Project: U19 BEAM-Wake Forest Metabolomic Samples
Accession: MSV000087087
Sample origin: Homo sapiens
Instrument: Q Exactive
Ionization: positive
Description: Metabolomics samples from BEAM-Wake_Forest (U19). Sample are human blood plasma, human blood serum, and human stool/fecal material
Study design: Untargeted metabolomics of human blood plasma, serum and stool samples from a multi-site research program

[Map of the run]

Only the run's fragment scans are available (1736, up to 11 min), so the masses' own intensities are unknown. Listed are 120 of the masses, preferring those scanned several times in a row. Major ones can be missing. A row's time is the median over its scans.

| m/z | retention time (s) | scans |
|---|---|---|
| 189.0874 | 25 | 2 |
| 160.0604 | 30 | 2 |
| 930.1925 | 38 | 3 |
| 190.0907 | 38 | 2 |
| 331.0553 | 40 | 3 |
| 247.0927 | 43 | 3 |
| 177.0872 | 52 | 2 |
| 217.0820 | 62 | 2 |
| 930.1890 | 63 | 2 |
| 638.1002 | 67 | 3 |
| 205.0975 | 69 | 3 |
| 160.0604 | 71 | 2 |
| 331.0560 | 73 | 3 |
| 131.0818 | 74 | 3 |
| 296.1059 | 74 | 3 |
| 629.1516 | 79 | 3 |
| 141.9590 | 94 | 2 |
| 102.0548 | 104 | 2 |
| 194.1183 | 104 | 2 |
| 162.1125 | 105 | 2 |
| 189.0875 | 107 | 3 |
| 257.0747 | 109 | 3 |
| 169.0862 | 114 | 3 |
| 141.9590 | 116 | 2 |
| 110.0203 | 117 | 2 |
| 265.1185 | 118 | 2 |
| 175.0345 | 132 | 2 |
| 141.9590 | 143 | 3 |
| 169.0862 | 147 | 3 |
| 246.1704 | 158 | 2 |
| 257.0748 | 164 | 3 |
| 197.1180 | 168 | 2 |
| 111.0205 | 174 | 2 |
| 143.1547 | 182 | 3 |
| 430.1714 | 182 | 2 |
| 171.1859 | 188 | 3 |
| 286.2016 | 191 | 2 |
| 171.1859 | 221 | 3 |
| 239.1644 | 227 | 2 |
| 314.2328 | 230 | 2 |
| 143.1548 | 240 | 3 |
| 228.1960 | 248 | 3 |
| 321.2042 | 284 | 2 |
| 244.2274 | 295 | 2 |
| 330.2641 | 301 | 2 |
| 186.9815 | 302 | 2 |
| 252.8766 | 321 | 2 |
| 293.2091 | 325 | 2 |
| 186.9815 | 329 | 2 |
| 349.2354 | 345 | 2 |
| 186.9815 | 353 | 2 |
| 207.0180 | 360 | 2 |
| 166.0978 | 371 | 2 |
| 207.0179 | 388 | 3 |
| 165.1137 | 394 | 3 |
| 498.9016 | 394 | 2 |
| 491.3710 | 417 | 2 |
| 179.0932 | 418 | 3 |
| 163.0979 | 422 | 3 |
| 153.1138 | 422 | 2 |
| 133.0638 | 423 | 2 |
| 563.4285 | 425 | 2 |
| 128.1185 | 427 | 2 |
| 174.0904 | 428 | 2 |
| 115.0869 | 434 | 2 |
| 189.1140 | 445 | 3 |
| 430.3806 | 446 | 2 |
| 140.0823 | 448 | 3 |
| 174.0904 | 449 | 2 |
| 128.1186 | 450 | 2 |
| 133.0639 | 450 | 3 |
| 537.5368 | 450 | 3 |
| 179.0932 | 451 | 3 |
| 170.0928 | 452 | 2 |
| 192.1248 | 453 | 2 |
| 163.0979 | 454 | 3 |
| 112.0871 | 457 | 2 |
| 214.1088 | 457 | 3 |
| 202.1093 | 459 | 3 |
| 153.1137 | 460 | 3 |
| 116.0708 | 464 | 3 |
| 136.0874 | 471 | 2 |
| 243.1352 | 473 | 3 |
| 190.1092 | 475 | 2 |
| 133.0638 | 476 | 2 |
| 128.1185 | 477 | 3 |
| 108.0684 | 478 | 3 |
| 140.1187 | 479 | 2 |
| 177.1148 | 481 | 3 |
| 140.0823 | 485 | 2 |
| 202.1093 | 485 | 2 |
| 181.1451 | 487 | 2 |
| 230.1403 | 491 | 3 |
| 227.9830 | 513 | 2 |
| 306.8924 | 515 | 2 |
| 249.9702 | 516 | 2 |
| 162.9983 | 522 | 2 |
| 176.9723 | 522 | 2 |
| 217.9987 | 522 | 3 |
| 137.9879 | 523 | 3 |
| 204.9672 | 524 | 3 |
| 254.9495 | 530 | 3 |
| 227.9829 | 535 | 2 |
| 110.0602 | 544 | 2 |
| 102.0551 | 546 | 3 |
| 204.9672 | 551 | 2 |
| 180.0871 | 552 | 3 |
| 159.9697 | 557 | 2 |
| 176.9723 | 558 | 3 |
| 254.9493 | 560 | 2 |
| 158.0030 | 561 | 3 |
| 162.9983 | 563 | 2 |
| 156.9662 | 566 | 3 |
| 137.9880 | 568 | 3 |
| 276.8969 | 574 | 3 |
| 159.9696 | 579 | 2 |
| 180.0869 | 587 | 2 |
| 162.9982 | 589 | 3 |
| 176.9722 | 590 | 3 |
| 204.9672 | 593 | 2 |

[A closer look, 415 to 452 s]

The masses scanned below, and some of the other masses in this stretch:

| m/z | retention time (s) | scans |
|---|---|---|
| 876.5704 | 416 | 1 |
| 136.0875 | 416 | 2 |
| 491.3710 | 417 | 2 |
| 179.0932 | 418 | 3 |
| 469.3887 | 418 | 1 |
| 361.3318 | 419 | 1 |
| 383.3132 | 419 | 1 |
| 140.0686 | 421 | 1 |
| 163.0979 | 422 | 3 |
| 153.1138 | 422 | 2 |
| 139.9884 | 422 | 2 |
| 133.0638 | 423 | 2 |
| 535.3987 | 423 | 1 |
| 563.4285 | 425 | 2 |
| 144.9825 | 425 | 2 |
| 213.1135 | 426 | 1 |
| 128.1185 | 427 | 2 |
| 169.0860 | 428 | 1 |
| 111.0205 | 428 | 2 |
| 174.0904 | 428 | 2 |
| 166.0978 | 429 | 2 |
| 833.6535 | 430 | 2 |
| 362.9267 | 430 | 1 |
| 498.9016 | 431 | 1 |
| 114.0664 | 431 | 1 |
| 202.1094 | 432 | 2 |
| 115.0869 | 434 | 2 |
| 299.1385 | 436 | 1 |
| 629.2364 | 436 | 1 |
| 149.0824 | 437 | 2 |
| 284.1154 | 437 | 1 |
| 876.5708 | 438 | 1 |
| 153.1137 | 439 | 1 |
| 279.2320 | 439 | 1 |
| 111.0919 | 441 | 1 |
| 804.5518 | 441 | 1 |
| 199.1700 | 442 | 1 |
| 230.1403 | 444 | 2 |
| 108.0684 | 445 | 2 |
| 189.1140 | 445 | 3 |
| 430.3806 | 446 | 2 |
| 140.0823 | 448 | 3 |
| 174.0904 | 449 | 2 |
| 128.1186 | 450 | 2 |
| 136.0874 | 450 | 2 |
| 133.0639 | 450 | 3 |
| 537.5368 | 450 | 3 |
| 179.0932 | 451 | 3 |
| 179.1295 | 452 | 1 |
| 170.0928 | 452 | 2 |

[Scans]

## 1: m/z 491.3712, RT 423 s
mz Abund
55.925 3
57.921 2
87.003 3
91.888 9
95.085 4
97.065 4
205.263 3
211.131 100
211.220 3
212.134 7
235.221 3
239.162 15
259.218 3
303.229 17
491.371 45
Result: Likely formula C28H52O5 ([M+Na]+, ion C28H52NaO5+). This ion alone may not settle the call.
Peaks:
95.085: C7H11+
97.065: C6H9O+
211.131: C10H20NaO3+
239.162: C12H24NaO3+
303.229: C18H32NaO2+ (loss of C10H20O3)
491.371: precursor

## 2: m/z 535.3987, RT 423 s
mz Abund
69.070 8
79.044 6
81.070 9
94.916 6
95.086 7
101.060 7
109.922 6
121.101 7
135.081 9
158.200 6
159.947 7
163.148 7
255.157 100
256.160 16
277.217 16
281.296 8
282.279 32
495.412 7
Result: Low-mass fragments fit 121.101 C9H13+, 101.060 C5H9O2+, 95.086 C7H11+, 81.070 C6H9+, 69.070 C5H9+.

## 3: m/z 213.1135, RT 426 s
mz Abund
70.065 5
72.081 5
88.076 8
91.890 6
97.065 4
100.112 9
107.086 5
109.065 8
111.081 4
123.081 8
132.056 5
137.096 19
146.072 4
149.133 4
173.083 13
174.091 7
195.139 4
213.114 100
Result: Best ion formula, uncertain: C12H13N4+. A better scan would help confirm this.

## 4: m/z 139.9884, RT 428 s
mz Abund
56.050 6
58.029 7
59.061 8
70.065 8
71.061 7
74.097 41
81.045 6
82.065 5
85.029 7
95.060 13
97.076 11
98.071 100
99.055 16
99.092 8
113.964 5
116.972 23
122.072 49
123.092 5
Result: Unassigned.

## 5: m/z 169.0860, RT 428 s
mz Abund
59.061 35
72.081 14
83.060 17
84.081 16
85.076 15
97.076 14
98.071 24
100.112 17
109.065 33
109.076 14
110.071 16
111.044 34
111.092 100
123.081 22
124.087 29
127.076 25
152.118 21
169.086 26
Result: Neutral losses: C2H2O to 127.076, CH2O2 to 123.081, C2H4O2 to 109.065. Low-mass fragments fit 127.076 C7H11O2+, 124.087 C6H10N3+, 123.081 C8H11O+, 111.092 C6H11N2+, 111.044 C6H7O2+, 110.071 C5H8N3+, 109.076 C6H9N2+, 109.065 C7H9O+, 98.071 C4H8N3+, 97.076 C5H9N2+, 59.061 C2H7N2+.

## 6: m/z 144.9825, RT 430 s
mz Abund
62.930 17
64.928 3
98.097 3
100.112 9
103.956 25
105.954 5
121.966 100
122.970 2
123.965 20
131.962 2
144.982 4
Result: Likely inorganic or metal-containing ion.

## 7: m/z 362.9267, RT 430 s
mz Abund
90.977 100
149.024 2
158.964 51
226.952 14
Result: Likely salt cluster ion.

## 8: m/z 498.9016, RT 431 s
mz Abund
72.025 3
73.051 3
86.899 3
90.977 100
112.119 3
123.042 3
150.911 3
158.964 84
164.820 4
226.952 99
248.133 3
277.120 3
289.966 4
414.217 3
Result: Likely salt cluster ion.

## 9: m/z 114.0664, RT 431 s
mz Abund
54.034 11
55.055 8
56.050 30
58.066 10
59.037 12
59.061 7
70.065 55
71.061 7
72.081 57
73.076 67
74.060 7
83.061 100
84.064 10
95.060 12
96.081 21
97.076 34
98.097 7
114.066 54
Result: Best ion formula, uncertain: C4H8N3O+. The call may need more than this one scan.

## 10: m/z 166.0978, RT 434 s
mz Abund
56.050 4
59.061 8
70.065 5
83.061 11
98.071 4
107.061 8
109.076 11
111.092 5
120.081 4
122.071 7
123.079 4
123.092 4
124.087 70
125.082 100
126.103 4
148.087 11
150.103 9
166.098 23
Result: Likely formula C8H11N3O ([M+H]+, ion C8H12N3O+). A better scan would help confirm this.
Chance of each structure for C8H11N3O [M+H]+:
0.08 N-(2,5-dimethylpyrimidin-4-yl)acetamide, CC(=O)Nc1nc(C)ncc1C (in silico)
0.04 CC(=O)Nc1cnc(C)nc1C (in silico)
0.03 CC(=O)Nc1nc(C)cnc1C (in silico)
0.85 none of these
Peaks:
56.050: C3H6N+ (loss of C5H6N2O)
59.061: C2H7N2+ (loss of C6H5NO)
70.065: C4H8N+ (loss of C4H4N2O)
83.061: C4H7N2+ (loss of C4H5NO)
107.061: C6H7N2+ (loss of C2H5NO)
109.076: C6H9N2+ (loss of C2H3NO)
111.092: C6H11N2+ (loss of C2HNO)
122.071: C6H8N3+ (loss of C2H4O)
123.092: C7H11N2+ (loss of HNCO)
124.087: C6H10N3+ (loss of C2H2O)
148.087: C8H10N3+ (loss of H2O)
166.098: precursor

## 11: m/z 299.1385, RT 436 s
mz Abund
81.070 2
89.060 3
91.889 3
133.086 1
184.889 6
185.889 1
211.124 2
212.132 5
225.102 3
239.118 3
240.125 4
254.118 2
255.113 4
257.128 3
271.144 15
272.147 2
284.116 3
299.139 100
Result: Best ion formula, uncertain: C17H19N2O3+. A better scan would help confirm this.
Peaks:
81.070: C6H9+
211.124: C14H15N2+ (loss of C3H4O3)
212.132: C14H16N2+•
225.102: C14H13N2O+ (loss of C3H6O2)
239.118: C15H15N2O+ (loss of C2H4O2)
240.125: C15H16N2O+•
254.118: C16H16NO2+ (loss of CH3NO)
255.113: C15H15N2O2+ (loss of C2H4O)
257.128: C15H17N2O2+ (loss of C2H2O)
271.144: C16H19N2O2+ (loss of CO)
284.116: C16H16N2O3+•
299.139: precursor

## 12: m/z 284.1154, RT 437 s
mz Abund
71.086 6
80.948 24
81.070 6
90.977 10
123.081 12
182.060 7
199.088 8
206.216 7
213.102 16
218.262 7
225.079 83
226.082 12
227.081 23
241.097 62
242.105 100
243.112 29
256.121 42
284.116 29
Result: Best ion formula, uncertain: C14H14N5O2+. A better scan would help confirm this.

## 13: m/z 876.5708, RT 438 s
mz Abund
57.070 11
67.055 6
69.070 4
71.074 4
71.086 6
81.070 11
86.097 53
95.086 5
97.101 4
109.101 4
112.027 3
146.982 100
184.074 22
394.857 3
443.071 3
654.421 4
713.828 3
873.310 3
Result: Low-mass fragments fit 86.097 C5H12N+, 81.070 C6H9+, 71.086 C5H11+, 67.055 C5H7+, 57.070 C4H9+.

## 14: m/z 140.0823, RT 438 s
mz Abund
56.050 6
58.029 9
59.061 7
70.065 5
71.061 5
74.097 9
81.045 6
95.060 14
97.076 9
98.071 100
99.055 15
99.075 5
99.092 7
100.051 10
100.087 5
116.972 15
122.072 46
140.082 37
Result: Likely formula C6H9N3O ([M+H]+, ion C6H10N3O+).
Peaks:
56.050: C3H6N+ (loss of C3H4N2O)
58.029: C2H4NO+ (loss of C4H6N2)
59.061: C2H7N2+ (loss of C4H3NO)
70.065: C4H8N+ (loss of C2H2N2O)
71.061: C3H7N2+ (loss of C3H3NO)
81.045: C4H5N2+ (loss of C2H5NO)
95.060: C5H7N2+ (loss of CH3NO)
97.076: C5H9N2+ (loss of HNCO)
98.071: C4H8N3+ (loss of C2H2O)
99.055: C4H7N2O+ (loss of C2H3N)
100.051: C3H6N3O+ (loss of C3H4)
122.072: C6H8N3+ (loss of H2O)
140.082: precursor

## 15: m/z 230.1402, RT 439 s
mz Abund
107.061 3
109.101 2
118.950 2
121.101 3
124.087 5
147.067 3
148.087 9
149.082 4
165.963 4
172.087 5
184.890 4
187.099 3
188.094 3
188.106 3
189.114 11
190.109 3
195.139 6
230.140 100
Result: Best ion formula, uncertain: C12H16N5+.
Peaks:
107.061: C6H7N2+ (loss of C6H9N3)
109.101: C8H13+ (loss of C4H3N5)
121.101: C9H13+ (loss of C3H3N5)
124.087: C6H10N3+ (loss of C6H6N2)
147.067: C7H7N4+ (loss of C5H9N)
148.087: C8H10N3+ (loss of C4H6N2)
149.082: C7H9N4+ (loss of C5H7N)
172.087: C10H10N3+ (loss of C2H6N2)
187.099: C10H11N4+ (loss of C2H5N)
188.094: C9H10N5+ (loss of C3H6)
188.106: C10H12N4+•
189.114: C10H13N4+ (loss of C2H3N)
190.109: C9H12N5+ (loss of C3H4)
230.140: precursor

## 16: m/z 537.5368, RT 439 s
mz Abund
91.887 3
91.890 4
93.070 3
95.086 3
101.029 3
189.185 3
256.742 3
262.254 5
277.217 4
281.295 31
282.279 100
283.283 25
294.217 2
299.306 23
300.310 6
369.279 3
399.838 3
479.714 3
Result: Tentatively N-[2-(hexadecanoylamino)ethyl]hexadecanamide, CCCCCCCCCCCCCCCC(=O)NCCNC(=O)CCCCCCCCCCCCCCC or a related isomer (C34H68N2O2, [M+H]+). Class: Fatty Acyls.
Peaks:
262.254: C18H32N+
281.295: C18H37N2+
282.279: C18H36NO+
299.306: C18H39N2O+

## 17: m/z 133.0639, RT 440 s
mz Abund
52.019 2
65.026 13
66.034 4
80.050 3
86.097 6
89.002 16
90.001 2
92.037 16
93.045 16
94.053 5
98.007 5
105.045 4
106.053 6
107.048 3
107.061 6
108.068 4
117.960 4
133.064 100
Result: Neutral losses: HCN to 106.053. Low-mass fragments fit 105.045 C6H5N2+, 93.045 C5H5N2+, 86.097 C5H12N+, 66.034 C4H4N+.

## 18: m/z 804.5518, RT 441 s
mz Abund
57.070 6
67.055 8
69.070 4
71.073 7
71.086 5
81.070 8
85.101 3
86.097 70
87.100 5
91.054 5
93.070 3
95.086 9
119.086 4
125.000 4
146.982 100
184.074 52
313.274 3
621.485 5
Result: Likely formula C44H80NO8P ([M+Na]+, ion C44H80NNaO8P+). Class: Glycerophospholipids.
Peaks:
57.070: C4H9+
67.055: C5H7+
69.070: C5H9+
71.086: C5H11+
81.070: C6H9+
86.097: C5H12N+
91.054: C7H7+
95.086: C7H11+
119.086: C9H11+
146.982: C2H5NaO4P+

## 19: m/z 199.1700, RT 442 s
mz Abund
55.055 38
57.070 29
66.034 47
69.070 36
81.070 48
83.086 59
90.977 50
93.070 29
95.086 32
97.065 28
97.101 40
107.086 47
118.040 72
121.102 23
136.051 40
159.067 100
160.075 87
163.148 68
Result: Composition C12H23O2+; not identified further.
Peaks:
55.055: C4H7+ (loss of C8H16O2)
57.070: C4H9+ (loss of C8H14O2)
69.070: C5H9+ (loss of C7H14O2)
81.070: C6H9+ (loss of C6H14O2)
83.086: C6H11+ (loss of C6H12O2)
93.070: C7H9+
95.086: C7H11+ (loss of C5H12O2)
97.065: C6H9O+ (loss of C6H14O)
97.101: C7H13+ (loss of C5H10O2)
107.086: C8H11+
121.102: C9H13+
163.148: C12H19+ (loss of 2 H2O)

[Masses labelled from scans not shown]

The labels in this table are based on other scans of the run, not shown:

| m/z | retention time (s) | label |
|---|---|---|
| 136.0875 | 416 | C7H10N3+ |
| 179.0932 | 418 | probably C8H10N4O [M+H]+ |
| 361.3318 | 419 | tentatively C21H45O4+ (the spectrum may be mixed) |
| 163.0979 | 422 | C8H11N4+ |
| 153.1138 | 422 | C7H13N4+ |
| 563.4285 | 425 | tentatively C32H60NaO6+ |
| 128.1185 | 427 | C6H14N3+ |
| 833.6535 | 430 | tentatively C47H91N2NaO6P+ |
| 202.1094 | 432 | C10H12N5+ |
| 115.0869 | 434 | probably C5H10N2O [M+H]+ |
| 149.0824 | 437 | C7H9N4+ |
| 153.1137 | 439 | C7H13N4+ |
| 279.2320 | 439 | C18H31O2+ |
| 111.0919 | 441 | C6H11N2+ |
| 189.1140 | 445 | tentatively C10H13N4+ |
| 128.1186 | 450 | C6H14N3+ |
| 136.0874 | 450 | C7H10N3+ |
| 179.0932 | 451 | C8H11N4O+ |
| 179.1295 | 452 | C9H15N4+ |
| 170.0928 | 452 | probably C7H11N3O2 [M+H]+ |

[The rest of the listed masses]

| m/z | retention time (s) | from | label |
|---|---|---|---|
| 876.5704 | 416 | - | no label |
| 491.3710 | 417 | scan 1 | probably C28H52O5 [M+Na]+ |
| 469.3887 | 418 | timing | probably [M+H]+ of the molecule that gives 491.3710 (C28H52O5) |
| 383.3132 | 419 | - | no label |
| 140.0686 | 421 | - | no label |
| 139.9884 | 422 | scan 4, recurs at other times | no label (perhaps background, or a peak's tail) |
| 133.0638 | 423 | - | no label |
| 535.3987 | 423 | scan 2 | no label |
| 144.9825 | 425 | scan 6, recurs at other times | probably an inorganic or metal-containing ion (perhaps background, or a peak's tail) |
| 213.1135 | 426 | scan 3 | tentatively C12H13N4+ |
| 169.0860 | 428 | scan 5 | no label |
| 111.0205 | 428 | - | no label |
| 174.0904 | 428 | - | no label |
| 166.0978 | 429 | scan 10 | probably C8H11N3O [M+H]+ |
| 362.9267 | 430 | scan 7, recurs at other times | probably a salt cluster ion (perhaps background, or a peak's tail) |
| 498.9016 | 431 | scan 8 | probably a salt cluster ion |
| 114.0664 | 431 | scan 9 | tentatively C4H8N3O+ |
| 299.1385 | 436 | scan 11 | tentatively C17H19N2O3+ |
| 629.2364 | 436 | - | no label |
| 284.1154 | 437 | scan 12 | tentatively C14H14N5O2+ |
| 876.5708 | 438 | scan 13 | no label |
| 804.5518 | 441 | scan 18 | probably C44H80NO8P [M+Na]+ |
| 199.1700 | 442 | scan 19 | C12H23O2+ |
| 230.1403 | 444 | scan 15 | tentatively C12H16N5+ |
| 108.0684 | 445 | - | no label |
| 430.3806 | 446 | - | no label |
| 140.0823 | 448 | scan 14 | probably C6H9N3O [M+H]+ |
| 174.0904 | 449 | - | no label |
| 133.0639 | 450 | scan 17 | no label |
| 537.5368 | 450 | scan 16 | tentatively N-[2-(hexadecanoylamino)ethyl]hexadecanamide or an isomer, C34H68N2O2 [M+H]+, usually a lab contaminant |

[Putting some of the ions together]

- At 417 s, 2 masses probably come from one molecule, C28H52O5: 491.3710 [M+Na]+ and 469.3887 [M+H]+.